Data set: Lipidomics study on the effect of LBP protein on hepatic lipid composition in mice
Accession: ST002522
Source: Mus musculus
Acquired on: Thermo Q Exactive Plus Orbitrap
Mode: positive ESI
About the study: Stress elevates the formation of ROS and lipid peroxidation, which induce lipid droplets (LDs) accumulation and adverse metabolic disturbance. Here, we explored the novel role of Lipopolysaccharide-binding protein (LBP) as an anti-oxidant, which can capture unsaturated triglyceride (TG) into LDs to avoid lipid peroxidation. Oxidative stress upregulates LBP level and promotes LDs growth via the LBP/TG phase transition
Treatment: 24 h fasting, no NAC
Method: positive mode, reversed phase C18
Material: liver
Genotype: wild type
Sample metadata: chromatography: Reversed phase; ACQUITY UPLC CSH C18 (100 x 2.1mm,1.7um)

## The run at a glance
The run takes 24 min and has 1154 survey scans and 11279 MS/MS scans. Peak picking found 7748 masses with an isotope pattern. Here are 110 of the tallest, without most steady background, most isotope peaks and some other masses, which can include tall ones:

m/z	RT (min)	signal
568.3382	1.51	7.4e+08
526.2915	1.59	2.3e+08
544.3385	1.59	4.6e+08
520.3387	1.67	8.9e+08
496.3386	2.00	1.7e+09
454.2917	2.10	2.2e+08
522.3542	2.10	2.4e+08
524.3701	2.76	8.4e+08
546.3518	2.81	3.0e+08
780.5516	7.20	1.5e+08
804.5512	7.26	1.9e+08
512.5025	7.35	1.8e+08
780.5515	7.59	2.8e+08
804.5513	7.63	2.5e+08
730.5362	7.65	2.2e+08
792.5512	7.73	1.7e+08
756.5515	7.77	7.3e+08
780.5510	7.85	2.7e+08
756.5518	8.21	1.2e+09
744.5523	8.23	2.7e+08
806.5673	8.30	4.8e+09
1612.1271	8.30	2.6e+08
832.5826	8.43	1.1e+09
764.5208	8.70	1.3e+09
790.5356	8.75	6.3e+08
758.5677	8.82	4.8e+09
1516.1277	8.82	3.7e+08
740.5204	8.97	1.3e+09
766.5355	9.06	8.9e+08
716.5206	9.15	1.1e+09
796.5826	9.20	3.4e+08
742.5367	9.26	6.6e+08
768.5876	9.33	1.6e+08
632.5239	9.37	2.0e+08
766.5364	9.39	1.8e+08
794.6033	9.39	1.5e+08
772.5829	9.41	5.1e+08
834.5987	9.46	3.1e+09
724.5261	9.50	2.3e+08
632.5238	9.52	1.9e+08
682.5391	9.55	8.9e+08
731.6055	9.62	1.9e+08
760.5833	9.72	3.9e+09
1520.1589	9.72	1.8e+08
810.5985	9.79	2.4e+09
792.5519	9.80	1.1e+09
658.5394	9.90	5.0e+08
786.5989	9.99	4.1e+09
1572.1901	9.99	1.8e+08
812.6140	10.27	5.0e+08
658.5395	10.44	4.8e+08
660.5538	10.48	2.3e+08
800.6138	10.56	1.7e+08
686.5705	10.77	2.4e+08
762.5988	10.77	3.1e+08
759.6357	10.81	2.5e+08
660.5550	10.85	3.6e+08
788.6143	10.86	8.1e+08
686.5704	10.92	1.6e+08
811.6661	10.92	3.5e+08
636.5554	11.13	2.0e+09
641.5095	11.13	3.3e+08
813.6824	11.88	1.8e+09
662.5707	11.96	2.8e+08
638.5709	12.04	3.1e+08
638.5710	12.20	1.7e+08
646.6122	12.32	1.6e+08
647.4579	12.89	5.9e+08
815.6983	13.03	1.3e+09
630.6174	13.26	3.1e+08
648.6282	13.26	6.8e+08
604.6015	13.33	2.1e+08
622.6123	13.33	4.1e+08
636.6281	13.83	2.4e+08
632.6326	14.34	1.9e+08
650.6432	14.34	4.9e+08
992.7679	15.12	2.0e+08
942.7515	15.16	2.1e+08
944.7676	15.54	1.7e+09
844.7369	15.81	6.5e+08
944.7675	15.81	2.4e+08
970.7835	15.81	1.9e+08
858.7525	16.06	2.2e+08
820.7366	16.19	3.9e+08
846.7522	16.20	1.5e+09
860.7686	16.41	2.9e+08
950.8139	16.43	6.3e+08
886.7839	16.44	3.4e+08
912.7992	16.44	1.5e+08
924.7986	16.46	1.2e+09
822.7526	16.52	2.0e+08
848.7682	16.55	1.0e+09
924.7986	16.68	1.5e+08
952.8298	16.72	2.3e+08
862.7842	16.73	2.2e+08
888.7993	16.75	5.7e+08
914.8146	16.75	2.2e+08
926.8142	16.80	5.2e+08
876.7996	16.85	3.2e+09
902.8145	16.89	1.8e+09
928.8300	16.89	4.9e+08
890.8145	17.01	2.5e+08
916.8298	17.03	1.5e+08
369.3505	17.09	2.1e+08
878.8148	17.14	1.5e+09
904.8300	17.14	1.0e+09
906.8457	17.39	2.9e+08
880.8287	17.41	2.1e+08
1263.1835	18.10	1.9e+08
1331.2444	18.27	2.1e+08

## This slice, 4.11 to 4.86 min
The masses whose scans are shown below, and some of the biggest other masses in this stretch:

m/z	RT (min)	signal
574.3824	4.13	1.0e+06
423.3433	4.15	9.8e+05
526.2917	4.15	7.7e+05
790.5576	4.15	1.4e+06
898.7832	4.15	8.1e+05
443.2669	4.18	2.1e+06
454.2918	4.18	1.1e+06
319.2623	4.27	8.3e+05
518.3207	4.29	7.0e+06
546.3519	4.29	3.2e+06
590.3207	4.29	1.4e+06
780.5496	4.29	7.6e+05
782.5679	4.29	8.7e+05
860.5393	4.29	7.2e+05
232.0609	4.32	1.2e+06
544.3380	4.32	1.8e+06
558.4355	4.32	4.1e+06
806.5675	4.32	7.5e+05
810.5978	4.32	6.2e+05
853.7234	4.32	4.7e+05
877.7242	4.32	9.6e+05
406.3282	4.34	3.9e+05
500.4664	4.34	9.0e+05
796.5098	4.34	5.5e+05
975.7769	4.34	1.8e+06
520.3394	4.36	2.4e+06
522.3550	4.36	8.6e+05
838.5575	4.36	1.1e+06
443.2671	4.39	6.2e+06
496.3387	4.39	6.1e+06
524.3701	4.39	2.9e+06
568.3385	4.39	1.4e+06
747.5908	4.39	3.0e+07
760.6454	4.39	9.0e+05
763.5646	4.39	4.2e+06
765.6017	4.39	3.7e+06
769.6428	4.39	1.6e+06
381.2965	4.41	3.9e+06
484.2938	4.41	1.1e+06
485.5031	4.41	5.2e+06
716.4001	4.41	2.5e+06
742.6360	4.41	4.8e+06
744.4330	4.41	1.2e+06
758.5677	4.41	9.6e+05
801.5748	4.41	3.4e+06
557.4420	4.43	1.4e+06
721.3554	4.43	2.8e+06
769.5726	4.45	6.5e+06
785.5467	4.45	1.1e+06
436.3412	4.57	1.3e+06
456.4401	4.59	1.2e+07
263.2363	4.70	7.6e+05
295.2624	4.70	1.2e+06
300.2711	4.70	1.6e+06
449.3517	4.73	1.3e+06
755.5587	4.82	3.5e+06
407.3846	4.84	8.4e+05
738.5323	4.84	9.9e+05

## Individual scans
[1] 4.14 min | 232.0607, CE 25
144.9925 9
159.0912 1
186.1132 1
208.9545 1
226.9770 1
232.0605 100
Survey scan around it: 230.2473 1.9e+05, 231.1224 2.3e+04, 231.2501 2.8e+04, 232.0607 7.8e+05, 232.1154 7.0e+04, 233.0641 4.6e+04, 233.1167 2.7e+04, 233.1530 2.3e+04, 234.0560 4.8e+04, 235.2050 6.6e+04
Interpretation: Best structure, with high confidence: 3[N-Morpholino]propane sulfonic acid, O=S(=O)(O)CCCN1CCOCC1 (C7H15NO4S, [M+Na]+). Estimated probability 0.91.
Chance of each structure for C7H15NO4S [M+Na]+: 3[N-Morpholino]propane sulfonic acid, O=S(=O)(O)CCCN1CCOCC1 (91%) | something else (9%)
Peak assignments: 232.0605 C7H15NNaO4S+ (precursor) | 144.9925 C3H6NaO3S+ loss of C4H9NO

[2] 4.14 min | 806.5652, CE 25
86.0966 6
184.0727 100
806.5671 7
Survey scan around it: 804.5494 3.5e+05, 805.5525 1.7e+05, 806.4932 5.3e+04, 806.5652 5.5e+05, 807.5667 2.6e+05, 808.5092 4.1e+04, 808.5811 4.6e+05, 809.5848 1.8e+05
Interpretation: Ion C46H81NO8P+, likely [M+H]+ of C46H80NO8P; structure open. Estimated probability 0.93. Class: Glycerophospholipids.
Peak assignments: 806.5671 C46H81NO8P+ (precursor) | 184.0727 C5H15NO4P+ | 86.0966 C5H12N+

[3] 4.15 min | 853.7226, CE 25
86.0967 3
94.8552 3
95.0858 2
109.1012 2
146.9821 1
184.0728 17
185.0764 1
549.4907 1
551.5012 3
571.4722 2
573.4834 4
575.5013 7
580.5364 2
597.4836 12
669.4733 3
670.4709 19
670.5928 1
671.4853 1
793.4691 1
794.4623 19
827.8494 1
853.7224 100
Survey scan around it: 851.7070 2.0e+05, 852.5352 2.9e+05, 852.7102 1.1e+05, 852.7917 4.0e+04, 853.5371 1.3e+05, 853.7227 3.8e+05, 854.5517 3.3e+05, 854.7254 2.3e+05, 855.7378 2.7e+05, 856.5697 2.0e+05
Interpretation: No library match. Formula: undetermined. By mass alone: 109.1012 C8H13+, 95.0858 C7H11+, 86.0967 C5H12N+.

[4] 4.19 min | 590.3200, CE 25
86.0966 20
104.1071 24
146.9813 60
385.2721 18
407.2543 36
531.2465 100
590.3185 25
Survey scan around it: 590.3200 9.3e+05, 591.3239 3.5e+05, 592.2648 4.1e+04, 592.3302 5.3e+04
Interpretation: Tentatively the lipid LPC 22:6 (C30H50NO7P, [M+Na]+). Estimated probability 0.62.
Peak assignments: 590.3185 C30H50NNaO7P+ (precursor) | 531.2465 C27H41NaO7P+ loss of C3H9N | 407.2543 C18H41NaO6P+ | 146.9813 C2H5NaO4P+ | 104.1071 C5H14NO+ | 86.0966 C5H12N+

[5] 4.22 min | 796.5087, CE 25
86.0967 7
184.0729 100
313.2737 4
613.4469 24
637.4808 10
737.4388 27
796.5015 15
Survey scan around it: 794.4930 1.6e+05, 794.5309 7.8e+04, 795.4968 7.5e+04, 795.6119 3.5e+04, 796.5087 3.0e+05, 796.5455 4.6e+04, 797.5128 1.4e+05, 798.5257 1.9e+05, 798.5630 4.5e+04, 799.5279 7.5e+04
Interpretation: Likely the lipid PS 37:5 (C43H74NO10P, [M+H]+). Estimated probability 0.77.
Peak assignments: 737.4388 C40H66O10P+ loss of C3H9N | 313.2737 C19H37O3+ | 184.0729 C5H15NO4P+ | 86.0967 C5H12N+

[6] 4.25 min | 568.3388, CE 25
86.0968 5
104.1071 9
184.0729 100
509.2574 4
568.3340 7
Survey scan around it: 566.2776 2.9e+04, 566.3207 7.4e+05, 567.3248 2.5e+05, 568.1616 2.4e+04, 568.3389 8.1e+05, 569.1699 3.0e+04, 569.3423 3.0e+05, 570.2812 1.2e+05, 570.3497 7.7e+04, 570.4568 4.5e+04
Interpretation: Likely the lipid LPC 22:6 (C30H50NO7P, [M+H]+). Estimated probability 0.84.
Peak assignments: 568.3340 C30H51NO7P+ (precursor) | 184.0729 C5H15NO4P+ | 104.1071 C5H14NO+ | 86.0968 C5H12N+

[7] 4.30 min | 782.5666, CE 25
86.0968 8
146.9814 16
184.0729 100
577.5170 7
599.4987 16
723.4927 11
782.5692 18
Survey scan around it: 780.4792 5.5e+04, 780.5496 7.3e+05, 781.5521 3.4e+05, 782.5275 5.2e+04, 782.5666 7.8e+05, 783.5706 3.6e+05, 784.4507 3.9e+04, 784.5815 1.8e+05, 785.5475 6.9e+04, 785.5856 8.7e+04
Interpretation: The ion is C42H82NNaO8P+. Estimated probability 0.97. Class: Glycerophospholipids.
Peak assignments: 782.5692 C42H82NNaO8P+ (precursor) | 723.4927 C39H73NaO8P+ loss of C3H9N | 577.5170 C35H70NaO4+ | 146.9814 C2H5NaO4P+ | 86.0968 C5H12N+

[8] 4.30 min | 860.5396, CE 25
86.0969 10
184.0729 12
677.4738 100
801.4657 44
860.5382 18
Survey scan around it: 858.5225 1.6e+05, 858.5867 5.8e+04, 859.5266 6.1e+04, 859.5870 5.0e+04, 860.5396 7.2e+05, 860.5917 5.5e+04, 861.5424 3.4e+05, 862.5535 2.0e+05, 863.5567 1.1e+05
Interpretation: Likely the lipid PC 38:6;O2 (C46H80NO10P, [M+Na]+). Estimated probability 0.74.
Peak assignments: 860.5382 C46H80NNaO10P+ (precursor) | 801.4657 C43H71NaO10P+ loss of C3H9N | 86.0969 C5H12N+

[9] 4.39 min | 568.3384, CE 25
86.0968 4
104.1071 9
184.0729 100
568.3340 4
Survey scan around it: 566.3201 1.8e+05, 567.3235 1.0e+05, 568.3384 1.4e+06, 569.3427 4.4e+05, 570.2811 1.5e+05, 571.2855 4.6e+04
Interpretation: LPC 22:6, C30H50NO7P, [M+H]+; lysophosphatidylcholine by its class-specific fragments. Double-bond position and branching are not determined.
Peak assignments: 568.3340 C30H51NO7P+ (precursor) | 184.0729 C5H15NO4P+ | 104.1071 C5H14NO+ | 86.0968 C5H12N+

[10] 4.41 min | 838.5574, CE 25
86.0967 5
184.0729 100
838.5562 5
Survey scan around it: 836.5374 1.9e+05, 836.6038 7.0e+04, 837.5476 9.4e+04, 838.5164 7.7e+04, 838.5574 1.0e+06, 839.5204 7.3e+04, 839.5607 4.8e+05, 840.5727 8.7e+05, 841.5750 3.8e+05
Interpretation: Comes out with scan 8, and together they fit one molecule, C46H80NO10P, as [M+Na]+ there and [M+H]+ here. The ion is then C46H81NO10P+.
Peak assignments: 838.5562 C46H81NO10P+ (precursor) | 184.0729 C5H15NO4P+ | 86.0967 C5H12N+

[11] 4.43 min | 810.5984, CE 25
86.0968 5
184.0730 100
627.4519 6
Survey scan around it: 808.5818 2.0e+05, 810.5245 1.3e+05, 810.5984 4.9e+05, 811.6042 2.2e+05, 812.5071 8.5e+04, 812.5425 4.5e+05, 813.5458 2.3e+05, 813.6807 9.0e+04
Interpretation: Lipid: PC 38:4 (C46H84NO8P, [M+H]+).
Peak assignments: 184.0730 C5H15NO4P+ | 86.0968 C5H12N+

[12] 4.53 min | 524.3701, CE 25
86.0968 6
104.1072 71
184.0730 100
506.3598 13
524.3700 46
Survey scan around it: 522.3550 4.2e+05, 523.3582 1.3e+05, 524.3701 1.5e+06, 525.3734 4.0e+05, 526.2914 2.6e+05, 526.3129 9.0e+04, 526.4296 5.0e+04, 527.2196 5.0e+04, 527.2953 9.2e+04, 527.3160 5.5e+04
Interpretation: lysophosphatidylcholine; LPC 18:0; C26H54NO7P; [M+H]+.
Peak assignments: 524.3700 C26H55NO7P+ (precursor) | 506.3598 C26H53NO6P+ loss of H2O | 184.0730 C5H15NO4P+ | 104.1072 C5H14NO+ | 86.0968 C5H12N+

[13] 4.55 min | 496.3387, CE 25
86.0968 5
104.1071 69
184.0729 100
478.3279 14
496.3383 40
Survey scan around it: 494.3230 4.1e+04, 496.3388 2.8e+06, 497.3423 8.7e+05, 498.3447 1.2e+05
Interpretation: Lipid: LPC 16:0 (C24H50NO7P, [M+H]+). Branching and the place of the chain on the backbone are not determined.
Peak assignments: 496.3383 C24H51NO7P+ (precursor) | 478.3279 C24H49NO6P+ loss of H2O | 184.0729 C5H15NO4P+ | 104.1071 C5H14NO+ | 86.0968 C5H12N+

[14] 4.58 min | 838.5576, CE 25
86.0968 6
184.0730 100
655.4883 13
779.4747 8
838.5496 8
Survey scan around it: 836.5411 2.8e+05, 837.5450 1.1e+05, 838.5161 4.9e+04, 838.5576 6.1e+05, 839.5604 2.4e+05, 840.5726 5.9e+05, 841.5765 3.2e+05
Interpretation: This mass peaks at the same time as that of scan 8, and the two masses fit one molecule, C46H80NO10P, as [M+Na]+ there and [M+H]+ here. That would make the ion C46H81NO10P+.
Peak assignments: 184.0730 C5H15NO4P+ | 86.0968 C5H12N+

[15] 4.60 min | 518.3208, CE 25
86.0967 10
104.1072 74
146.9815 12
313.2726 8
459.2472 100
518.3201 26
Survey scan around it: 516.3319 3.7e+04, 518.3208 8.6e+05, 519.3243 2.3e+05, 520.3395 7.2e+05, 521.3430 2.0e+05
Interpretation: [M+Na]+ of LPC 16:0, C24H50NO7P; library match, given at the level the spectrum supports. Class: lysophosphatidylcholine.
Peak assignments: 518.3201 C24H50NNaO7P+ (precursor) | 459.2472 C21H41NaO7P+ loss of C3H9N | 146.9815 C2H5NaO4P+ | 104.1072 C5H14NO+ | 86.0967 C5H12N+

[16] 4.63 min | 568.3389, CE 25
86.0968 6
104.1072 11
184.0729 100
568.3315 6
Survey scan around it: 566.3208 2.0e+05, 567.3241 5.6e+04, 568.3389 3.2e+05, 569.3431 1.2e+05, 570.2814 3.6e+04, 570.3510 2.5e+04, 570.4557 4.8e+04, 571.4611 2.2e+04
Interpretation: LPC 22:6, C30H50NO7P, [M+H]+; lysophosphatidylcholine by its class-specific fragments.
Peak assignments: 184.0729 C5H15NO4P+ | 104.1072 C5H14NO+ | 86.0968 C5H12N+

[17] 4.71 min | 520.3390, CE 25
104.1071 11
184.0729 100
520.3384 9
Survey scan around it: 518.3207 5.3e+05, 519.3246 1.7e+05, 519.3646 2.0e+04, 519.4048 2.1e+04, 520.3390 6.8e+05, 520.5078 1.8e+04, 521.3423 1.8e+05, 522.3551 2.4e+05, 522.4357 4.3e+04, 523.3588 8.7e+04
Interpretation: lysophosphatidylcholine; LPC 18:2; C26H50NO7P; [M+H]+. Double-bond position and branching are not determined.
Peak assignments: 520.3384 C26H51NO7P+ (precursor) | 184.0729 C5H15NO4P+ | 104.1071 C5H14NO+

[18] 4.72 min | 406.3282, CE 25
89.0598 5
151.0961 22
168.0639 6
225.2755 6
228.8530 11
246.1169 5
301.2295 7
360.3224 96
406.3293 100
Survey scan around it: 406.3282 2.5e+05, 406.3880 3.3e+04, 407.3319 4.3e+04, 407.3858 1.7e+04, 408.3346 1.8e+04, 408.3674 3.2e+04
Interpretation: The ion is C23H45NNaO3+. This ion alone may not settle the call.

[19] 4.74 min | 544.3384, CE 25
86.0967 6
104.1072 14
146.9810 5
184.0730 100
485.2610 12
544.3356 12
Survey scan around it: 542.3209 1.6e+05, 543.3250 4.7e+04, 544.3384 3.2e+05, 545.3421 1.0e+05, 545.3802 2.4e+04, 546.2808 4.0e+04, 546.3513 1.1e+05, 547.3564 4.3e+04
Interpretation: Likely the lipid LPC 20:4 (C28H50NO7P, [M+H]+). Estimated probability 0.89.
Peak assignments: 544.3356 C28H51NO7P+ (precursor) | 184.0730 C5H15NO4P+ | 104.1072 C5H14NO+ | 86.0967 C5H12N+

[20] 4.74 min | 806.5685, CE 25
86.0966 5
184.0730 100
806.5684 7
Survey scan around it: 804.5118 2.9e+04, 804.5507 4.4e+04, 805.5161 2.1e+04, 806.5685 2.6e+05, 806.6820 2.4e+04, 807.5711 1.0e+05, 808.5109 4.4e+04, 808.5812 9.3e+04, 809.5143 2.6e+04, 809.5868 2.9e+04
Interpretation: PC 38:6, C46H80NO8P, [M+H]+; phosphatidylcholine by its class-specific fragments.
Peak assignments: 806.5684 C46H81NO8P+ (precursor) | 184.0730 C5H15NO4P+ | 86.0966 C5H12N+

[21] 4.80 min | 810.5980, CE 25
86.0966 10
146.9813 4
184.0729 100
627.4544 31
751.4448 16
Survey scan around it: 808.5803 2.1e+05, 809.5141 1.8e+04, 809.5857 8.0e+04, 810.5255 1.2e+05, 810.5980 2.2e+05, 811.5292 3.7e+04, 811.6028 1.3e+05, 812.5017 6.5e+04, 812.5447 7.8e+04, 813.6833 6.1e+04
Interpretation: Ion C46H85NO8P+, likely [M+H]+ of C46H84NO8P; structure open. Estimated probability 0.82.
Peak assignments: 184.0729 C5H15NO4P+ | 86.0966 C5H12N+

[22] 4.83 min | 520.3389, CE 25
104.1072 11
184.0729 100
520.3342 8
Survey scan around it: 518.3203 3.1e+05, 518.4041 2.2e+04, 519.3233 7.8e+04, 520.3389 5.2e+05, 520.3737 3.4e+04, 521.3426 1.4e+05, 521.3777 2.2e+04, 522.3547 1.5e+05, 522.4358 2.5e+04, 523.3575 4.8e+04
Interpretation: [M+H]+ of LPC 18:2, C26H50NO7P (rule-based lipid annotation). Double-bond position and branching are not determined.
Peak assignments: 184.0729 C5H15NO4P+ | 104.1072 C5H14NO+

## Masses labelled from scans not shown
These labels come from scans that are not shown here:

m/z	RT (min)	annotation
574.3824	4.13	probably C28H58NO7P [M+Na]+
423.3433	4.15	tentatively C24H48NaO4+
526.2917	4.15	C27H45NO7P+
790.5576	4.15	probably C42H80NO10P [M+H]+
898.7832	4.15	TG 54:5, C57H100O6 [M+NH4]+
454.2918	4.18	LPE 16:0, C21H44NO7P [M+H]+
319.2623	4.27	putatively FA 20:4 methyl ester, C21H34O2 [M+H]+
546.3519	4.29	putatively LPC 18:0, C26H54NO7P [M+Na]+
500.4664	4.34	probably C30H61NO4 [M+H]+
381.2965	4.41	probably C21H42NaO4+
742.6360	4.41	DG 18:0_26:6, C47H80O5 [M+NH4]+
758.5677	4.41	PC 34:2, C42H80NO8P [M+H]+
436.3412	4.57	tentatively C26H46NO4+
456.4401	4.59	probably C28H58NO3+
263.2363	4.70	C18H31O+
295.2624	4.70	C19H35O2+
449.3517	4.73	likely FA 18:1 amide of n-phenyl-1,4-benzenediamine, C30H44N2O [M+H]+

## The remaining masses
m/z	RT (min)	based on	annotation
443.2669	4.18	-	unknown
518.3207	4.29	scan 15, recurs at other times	putatively LPC 16:0, C24H50NO7P [M+Na]+ (perhaps background, or a peak's tail)
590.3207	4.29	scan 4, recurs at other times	tentatively LPC 22:6, C30H50NO7P [M+Na]+ (perhaps background, or a peak's tail)
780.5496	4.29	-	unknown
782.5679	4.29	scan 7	C42H82NNaO8P+
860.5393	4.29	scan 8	likely PC 38:6;O2, C46H80NO10P [M+Na]+
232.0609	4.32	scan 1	3[N-Morpholino]propane sulfonic acid, C7H15NO4S [M+Na]+, usually a lab contaminant
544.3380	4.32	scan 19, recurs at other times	likely LPC 20:4, C28H50NO7P [M+H]+ (perhaps background, or a peak's tail)
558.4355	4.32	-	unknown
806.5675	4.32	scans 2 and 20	PC 38:6, C46H80NO8P [M+H]+
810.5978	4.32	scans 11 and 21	PC 38:4, C46H84NO8P [M+H]+
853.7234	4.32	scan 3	unknown
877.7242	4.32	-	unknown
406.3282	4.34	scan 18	probably C23H45NNaO3+
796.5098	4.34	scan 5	likely PS 37:5, C43H74NO10P [M+H]+
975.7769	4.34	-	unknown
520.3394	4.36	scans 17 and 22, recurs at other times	LPC 18:2, C26H50NO7P [M+H]+ (perhaps background, or a peak's tail)
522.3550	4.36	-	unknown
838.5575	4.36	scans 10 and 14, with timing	probably [M+H]+ of the molecule that gives 860.5393 (likely PC 38:6;O2)
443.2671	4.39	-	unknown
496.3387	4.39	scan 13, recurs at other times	LPC 16:0, C24H50NO7P [M+H]+ (perhaps background, or a peak's tail)
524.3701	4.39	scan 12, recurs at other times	LPC 18:0, C26H54NO7P [M+H]+ (perhaps background, or a peak's tail)
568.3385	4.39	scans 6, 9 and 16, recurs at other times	likely LPC 22:6, C30H50NO7P [M+H]+ (perhaps background, or a peak's tail)
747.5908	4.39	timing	probably [M+Na]+ of the molecule that gives 742.6360 (DG 18:0_26:6)
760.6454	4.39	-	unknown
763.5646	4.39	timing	probably [M+K]+ of the molecule that gives 742.6360 (DG 18:0_26:6)
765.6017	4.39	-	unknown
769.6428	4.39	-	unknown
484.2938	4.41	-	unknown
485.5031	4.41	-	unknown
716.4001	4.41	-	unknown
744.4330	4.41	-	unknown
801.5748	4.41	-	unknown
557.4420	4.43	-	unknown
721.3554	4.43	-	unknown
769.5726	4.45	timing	probably [M+2Na-H]+ of the molecule that gives 742.6360 (DG 18:0_26:6)
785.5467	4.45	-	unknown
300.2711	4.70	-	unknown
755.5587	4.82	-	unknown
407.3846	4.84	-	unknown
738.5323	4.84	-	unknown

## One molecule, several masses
- At 4.29 min, 2 masses probably come from one molecule, likely PC 38:6;O2 (C46H80NO10P): 860.5393 [M+Na]+ and 838.5575 [M+H]+.
- At 4.41 min, 4 masses probably come from one molecule, DG 18:0_26:6 (C47H80O5): 742.6360 [M+NH4]+, 747.5908 [M+Na]+, 763.5646 [M+K]+ and 769.5726 [M+2Na-H]+.